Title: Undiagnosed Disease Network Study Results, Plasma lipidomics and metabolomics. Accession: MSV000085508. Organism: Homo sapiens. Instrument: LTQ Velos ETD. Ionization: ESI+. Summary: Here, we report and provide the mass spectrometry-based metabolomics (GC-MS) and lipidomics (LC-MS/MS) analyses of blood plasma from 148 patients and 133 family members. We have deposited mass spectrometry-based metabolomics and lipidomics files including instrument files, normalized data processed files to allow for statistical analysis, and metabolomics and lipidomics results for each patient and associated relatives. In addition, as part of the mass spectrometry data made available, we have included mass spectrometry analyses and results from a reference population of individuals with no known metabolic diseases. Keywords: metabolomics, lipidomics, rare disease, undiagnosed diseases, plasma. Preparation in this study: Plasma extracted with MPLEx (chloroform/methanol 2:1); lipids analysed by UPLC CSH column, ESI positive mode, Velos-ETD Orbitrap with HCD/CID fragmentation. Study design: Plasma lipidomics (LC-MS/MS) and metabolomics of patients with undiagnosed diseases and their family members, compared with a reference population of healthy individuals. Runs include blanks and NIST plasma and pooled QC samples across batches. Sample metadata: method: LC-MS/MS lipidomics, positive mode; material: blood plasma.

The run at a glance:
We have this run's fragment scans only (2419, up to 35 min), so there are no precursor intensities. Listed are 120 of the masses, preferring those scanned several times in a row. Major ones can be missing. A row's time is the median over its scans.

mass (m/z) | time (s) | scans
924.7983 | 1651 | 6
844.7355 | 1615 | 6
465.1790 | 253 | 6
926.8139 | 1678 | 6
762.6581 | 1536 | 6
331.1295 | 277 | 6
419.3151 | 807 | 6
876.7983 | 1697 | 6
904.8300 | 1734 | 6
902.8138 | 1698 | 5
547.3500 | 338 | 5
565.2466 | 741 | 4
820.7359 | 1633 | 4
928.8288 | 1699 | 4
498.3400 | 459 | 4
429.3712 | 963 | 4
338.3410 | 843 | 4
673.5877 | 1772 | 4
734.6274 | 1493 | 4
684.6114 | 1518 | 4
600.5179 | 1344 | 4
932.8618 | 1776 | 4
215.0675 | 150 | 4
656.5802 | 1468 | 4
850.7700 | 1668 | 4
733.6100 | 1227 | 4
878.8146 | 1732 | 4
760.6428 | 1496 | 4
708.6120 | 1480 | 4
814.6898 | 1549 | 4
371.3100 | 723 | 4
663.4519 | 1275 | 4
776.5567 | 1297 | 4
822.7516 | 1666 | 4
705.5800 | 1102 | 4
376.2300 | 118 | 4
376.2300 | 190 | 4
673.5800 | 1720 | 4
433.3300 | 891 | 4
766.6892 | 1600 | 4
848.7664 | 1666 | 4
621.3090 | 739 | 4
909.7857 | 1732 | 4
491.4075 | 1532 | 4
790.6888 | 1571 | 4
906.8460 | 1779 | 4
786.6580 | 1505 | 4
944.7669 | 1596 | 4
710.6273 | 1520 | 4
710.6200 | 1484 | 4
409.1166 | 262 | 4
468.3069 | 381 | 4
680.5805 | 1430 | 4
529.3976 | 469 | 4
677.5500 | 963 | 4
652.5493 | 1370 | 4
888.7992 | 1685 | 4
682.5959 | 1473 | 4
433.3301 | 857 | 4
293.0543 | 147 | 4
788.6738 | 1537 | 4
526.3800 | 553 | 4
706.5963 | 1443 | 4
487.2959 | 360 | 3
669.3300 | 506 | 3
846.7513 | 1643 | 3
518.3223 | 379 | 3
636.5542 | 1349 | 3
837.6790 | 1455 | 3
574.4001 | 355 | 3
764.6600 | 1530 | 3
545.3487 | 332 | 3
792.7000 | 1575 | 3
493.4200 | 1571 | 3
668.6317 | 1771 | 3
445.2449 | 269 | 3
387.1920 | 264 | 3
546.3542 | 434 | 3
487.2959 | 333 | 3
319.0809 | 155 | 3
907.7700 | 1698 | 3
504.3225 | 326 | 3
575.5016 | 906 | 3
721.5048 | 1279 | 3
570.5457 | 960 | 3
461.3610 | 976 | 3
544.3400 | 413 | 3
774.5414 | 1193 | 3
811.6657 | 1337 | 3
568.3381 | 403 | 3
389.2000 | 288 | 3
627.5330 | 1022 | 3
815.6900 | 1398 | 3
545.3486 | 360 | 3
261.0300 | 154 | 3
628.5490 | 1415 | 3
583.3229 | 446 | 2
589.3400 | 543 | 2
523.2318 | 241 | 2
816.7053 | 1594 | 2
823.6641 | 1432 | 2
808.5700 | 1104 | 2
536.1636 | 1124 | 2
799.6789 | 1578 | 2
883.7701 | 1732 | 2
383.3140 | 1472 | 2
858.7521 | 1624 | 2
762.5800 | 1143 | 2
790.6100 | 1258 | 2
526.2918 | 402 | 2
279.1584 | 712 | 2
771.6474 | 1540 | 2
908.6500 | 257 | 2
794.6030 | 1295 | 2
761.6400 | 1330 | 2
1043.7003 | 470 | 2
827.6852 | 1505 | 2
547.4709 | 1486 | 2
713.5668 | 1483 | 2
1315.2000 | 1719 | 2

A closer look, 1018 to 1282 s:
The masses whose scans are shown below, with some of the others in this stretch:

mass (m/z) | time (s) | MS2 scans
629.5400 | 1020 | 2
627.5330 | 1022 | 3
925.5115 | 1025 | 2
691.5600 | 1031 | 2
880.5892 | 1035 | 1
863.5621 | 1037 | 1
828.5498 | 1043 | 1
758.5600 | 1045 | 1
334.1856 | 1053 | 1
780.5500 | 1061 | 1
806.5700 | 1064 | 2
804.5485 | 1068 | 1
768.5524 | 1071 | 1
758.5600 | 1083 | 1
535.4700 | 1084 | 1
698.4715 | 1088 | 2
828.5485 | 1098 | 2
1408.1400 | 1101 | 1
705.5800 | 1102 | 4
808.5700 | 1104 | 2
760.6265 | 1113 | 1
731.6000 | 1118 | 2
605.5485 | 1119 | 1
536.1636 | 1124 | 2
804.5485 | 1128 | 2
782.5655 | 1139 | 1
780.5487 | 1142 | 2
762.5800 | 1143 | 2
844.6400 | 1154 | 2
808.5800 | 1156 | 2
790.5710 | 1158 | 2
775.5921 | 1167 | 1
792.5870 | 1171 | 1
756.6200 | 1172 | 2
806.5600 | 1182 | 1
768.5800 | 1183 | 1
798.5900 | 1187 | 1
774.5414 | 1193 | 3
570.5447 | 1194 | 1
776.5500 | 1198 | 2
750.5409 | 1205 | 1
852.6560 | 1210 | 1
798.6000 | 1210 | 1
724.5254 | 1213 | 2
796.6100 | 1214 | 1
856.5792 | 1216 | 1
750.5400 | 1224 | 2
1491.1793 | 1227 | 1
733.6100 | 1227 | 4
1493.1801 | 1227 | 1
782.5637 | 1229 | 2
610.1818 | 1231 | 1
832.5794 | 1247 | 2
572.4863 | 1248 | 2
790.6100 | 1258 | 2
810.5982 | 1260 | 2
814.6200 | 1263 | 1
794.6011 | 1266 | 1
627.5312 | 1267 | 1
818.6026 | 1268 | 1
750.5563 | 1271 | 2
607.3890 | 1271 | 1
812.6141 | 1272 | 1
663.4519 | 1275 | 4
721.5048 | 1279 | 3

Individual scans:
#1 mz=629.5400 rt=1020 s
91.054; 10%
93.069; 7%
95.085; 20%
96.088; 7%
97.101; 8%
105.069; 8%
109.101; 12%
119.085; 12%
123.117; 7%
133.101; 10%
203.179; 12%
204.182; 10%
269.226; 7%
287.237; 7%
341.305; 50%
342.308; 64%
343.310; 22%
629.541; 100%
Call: Tentative composition C41H71O4+. Likely class: Glycerolipids. The selected precursor is its M+2 isotope peak.

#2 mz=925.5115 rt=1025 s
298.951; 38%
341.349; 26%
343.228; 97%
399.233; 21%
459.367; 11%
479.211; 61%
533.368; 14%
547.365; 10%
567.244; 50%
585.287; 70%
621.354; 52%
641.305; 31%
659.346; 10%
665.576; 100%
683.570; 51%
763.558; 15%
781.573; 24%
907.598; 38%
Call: Tentative composition C48H77O17+.

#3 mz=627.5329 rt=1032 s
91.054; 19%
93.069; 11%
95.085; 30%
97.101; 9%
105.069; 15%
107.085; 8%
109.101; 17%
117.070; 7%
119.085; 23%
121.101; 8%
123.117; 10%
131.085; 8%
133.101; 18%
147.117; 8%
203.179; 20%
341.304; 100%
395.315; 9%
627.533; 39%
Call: Tentative composition C41H71O4+.
Assigned peaks: 627.533: C41H71O4+ (precursor); 395.315: C24H43O4+; 341.304: C21H41O3+; 203.179: C15H23+; 147.117: C11H15+; 133.101: C10H13+; 131.085: C10H11+; 123.117: C9H15+; 121.101: C9H13+; 119.085: C9H11+; 117.070: C9H9+; 109.101: C8H13+; 107.085: C8H11+; 105.069: C8H9+; 97.101: C7H13+; 95.085: C7H11+; 93.069: C7H9+; 91.054: C7H7+

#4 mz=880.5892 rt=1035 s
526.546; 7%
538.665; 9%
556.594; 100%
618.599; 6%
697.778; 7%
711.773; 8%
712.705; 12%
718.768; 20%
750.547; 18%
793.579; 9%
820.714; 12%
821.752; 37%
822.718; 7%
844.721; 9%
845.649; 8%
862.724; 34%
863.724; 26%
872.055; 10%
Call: Tentative composition C45H87NO13P+. This scan alone may not settle the call.

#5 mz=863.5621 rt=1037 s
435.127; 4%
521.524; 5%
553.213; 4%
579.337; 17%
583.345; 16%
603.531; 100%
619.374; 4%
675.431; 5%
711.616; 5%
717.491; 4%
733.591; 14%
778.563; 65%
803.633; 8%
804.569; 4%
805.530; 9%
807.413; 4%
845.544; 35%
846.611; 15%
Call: Tentative composition C45H84O13P+.

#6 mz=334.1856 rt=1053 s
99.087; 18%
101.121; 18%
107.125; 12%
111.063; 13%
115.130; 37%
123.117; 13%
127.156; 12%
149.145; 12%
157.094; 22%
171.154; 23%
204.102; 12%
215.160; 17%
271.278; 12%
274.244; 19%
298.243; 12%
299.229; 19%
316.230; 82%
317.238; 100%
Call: Fragments with one fitting formula: 123.117 C9H15+. Formula: undetermined. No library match.

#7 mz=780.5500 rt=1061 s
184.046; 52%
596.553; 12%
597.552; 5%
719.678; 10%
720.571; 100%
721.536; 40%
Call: Tentative composition C44H79NO8P+. This scan alone may not settle the call.

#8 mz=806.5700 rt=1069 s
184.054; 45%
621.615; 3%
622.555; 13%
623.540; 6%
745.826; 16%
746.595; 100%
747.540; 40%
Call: Tentative composition C46H81NO8P+.

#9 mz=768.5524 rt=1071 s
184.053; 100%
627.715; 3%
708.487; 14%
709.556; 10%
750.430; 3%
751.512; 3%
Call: Tentative composition C43H79NO8P+. This scan alone may not settle the call.

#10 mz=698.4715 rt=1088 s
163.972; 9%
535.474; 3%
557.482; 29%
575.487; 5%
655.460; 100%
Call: Ion formula C36H70NNaO8P+; adduct and structure open. This scan alone may not settle the call.

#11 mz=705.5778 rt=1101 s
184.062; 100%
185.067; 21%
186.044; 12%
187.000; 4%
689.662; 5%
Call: Tentative composition C40H82O7P+. This scan alone may not settle the call. Much of the strong signal is not assigned to this ion.

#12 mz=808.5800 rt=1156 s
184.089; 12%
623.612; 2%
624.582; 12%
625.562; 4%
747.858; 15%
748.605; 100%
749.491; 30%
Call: Tentative composition C44H84NNaO8P+.

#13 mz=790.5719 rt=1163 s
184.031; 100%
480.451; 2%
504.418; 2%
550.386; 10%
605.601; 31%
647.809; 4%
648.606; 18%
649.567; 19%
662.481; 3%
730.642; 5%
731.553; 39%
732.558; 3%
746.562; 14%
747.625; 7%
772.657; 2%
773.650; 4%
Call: Likely formula C46H80NO7P ([M+H]+, ion C46H81NO7P+). This scan alone may not settle the call.
Assigned peaks: 746.562: C45H79O6P+•; 649.567: C41H78O3P+ (loss of C5H3NO4); 648.606: C45H78NO+ (loss of CH3O6P); 605.601: C44H77+ (loss of C2H4NO7P); 550.386: C28H57NO7P+

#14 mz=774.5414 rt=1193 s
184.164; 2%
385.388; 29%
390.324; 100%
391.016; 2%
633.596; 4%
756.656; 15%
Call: Tentative composition C45H77NO7P+. This scan alone may not settle the call.

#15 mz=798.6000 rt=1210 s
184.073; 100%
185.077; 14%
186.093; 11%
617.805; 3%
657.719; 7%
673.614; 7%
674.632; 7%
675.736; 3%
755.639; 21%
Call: Tentative composition C45H85NO8P+. This scan alone may not settle the call.
Assigned peaks: 184.073: C5H15NO4P+

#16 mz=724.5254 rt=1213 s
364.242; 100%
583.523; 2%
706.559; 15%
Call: Tentative composition C41H75NO7P+. This scan alone may not settle the call.

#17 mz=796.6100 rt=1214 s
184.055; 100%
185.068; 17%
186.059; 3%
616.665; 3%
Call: Tentative composition C46H85NO7P+. The selected precursor is its M+2 isotope peak.

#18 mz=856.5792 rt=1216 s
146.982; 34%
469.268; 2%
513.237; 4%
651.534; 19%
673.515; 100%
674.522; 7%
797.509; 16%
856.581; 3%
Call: Tentatively the lipid PC 40:6 (C48H84NO8P, [M+Na]+).
Assigned peaks: 856.581: C48H84NNaO8P+ (precursor); 797.509: C45H75NaO8P+ (loss of C3H9N); 674.522: C39H74NNaO4P+ (loss of C9H10O4); 651.534: C43H71O4+; 513.237: C27H39NaO6P+; 146.982: C2H5NaO4P+

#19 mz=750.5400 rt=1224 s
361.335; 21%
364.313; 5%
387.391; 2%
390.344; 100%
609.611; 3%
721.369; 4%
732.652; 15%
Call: Tentative composition C43H77NO7P+. This scan alone may not settle the call.

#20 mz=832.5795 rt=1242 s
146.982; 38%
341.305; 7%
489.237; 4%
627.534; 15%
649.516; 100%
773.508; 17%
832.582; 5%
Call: Tentatively the lipid PC 38:4 (C46H84NO8P, [M+Na]+).
Assigned peaks: 832.582: C46H84NNaO8P+ (precursor); 773.508: C43H75NaO8P+ (loss of C3H9N); 627.534: C41H71O4+; 489.237: C25H39NaO6P+; 341.305: C21H41O3+; 146.982: C2H5NaO4P+

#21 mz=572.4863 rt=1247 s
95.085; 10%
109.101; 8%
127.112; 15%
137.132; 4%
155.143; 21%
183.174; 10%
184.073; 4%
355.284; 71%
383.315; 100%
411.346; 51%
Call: [M+NH4]+ of TG 30:0, C33H62O6 (rule-based lipid annotation). Only the total of carbons and double bonds is known.
Assigned peaks: 411.346: C25H47O4+ (loss of C8H19NO2); 383.315: C23H43O4+ (loss of C10H23NO2); 355.284: C21H39O4+; 183.174: C12H23O+; 155.143: C10H19O+; 127.112: C8H15O+; 109.101: C8H13+; 95.085: C7H11+

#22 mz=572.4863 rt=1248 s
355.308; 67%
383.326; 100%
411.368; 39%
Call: Ion formula C33H66NO6+; adduct and structure open. This scan alone may not settle the call.

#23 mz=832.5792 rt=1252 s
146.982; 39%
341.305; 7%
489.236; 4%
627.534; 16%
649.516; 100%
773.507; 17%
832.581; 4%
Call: Tentatively the lipid PC 38:4 (C46H84NO8P, [M+Na]+).
Assigned peaks: 832.581: C46H84NNaO8P+ (precursor); 773.507: C43H75NaO8P+ (loss of C3H9N); 627.534: C41H71O4+; 341.305: C21H41O3+; 146.982: C2H5NaO4P+

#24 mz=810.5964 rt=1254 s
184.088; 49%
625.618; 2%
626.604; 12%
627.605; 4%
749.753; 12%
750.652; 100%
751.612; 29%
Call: Tentative composition C46H85NO8P+. This scan alone may not settle the call. Much of the strong signal is not assigned to this ion.

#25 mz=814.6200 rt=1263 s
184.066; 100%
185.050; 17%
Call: Ion formula C46H87NO8P+; adduct and structure open. The selected precursor is its M+2 isotope peak.

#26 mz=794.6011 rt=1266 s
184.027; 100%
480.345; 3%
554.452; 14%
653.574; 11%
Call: Tentative composition C46H85NO7P+. This scan alone may not settle the call. Much of the strong signal is not assigned to this ion.

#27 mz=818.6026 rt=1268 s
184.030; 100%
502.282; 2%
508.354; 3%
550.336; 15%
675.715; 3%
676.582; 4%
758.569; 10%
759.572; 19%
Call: Probably PC O-40:7, C48H84NO7P, as [M+H]+. This scan alone may not settle the call.

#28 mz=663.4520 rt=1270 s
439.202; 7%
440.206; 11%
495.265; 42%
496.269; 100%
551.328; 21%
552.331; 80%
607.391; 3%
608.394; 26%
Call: [M+H]+ of C42H63O4P, probably Tris(2,4-di-tert-butylphenyl)phosphate, CC(C)(C)c1ccc(OP(=O)(Oc2ccc(C(C)(C)C)cc2C(C)(C)C)Oc2ccc(C(C)(C)C)cc2C(C)(C)C)c(C(C)(C)C)c1.

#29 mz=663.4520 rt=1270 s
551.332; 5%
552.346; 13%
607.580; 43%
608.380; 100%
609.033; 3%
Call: Ion formula C42H64O4P+; adduct and structure open. This scan alone may not settle the call. Much of the strong signal is not assigned to this ion.

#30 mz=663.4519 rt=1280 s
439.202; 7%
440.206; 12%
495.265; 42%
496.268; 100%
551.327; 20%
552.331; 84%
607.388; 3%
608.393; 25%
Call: [M+H]+ of C42H63O4P, probably Tris(2,4-di-tert-butylphenyl)phosphate, CC(C)(C)c1ccc(OP(=O)(Oc2ccc(C(C)(C)C)cc2C(C)(C)C)Oc2ccc(C(C)(C)C)cc2C(C)(C)C)c(C(C)(C)C)c1.

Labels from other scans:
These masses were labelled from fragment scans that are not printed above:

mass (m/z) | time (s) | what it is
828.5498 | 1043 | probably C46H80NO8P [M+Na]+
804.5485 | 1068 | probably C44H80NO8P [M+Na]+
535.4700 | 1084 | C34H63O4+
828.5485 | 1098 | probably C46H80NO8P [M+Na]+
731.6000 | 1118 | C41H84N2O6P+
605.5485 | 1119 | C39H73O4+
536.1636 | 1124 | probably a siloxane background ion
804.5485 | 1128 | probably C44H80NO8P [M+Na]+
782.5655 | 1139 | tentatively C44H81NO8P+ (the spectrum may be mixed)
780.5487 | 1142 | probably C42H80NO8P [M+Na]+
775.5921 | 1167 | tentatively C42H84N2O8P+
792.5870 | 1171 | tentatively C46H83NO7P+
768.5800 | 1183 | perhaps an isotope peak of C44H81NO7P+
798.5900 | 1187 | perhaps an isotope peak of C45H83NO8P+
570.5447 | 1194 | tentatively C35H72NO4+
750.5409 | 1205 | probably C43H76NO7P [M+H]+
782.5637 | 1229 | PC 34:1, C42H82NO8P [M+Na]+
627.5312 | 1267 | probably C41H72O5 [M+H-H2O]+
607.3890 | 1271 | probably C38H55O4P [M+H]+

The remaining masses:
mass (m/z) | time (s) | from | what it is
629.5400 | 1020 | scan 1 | perhaps an isotope peak of C41H71O4+
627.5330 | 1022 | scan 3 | tentatively C41H71O4+
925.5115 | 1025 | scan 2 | tentatively C48H77O17+
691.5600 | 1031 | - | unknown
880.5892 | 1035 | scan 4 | tentatively C45H87NO13P+
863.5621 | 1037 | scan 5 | tentatively C45H84O13P+
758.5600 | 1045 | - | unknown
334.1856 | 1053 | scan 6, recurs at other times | unknown (perhaps background, or a peak's tail)
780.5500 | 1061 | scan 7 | tentatively C44H79NO8P+
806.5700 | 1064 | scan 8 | tentatively C46H81NO8P+
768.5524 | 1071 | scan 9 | tentatively C43H79NO8P+
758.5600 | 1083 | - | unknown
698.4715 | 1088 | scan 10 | probably C36H70NNaO8P+
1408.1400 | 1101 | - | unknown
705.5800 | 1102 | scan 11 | tentatively C40H82O7P+ (the spectrum may be mixed)
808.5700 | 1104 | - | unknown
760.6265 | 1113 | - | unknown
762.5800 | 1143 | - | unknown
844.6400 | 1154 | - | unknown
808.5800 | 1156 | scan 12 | tentatively C44H84NNaO8P+
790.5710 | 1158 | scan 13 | probably C46H80NO7P [M+H]+
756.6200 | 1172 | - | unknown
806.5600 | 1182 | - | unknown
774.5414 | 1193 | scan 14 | tentatively C45H77NO7P+
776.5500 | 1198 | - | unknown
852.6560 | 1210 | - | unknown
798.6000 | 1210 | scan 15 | tentatively C45H85NO8P+
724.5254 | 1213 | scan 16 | tentatively C41H75NO7P+
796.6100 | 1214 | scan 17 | perhaps an isotope peak of C46H85NO7P+
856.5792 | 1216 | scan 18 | tentatively PC 40:6, C48H84NO8P [M+Na]+
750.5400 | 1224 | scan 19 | tentatively C43H77NO7P+
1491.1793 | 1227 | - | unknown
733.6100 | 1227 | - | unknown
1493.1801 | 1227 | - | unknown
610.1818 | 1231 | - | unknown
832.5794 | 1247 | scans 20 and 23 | tentatively PC 38:4, C46H84NO8P [M+Na]+
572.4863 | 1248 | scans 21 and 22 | TG 30:0, C33H62O6 [M+NH4]+
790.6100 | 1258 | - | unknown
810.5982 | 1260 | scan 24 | tentatively C46H85NO8P+ (the spectrum may be mixed)
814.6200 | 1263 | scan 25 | perhaps an isotope peak of C46H87NO8P+
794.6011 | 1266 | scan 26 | tentatively C46H85NO7P+ (the spectrum may be mixed)
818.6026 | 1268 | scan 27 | likely PC O-40:7, C48H84NO7P [M+H]+
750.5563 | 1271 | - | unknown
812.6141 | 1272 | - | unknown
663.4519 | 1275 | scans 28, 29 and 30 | likely Tris(2,4-di-tert-butylphenyl)phosphate, C42H63O4P [M+H]+, usually a lab contaminant
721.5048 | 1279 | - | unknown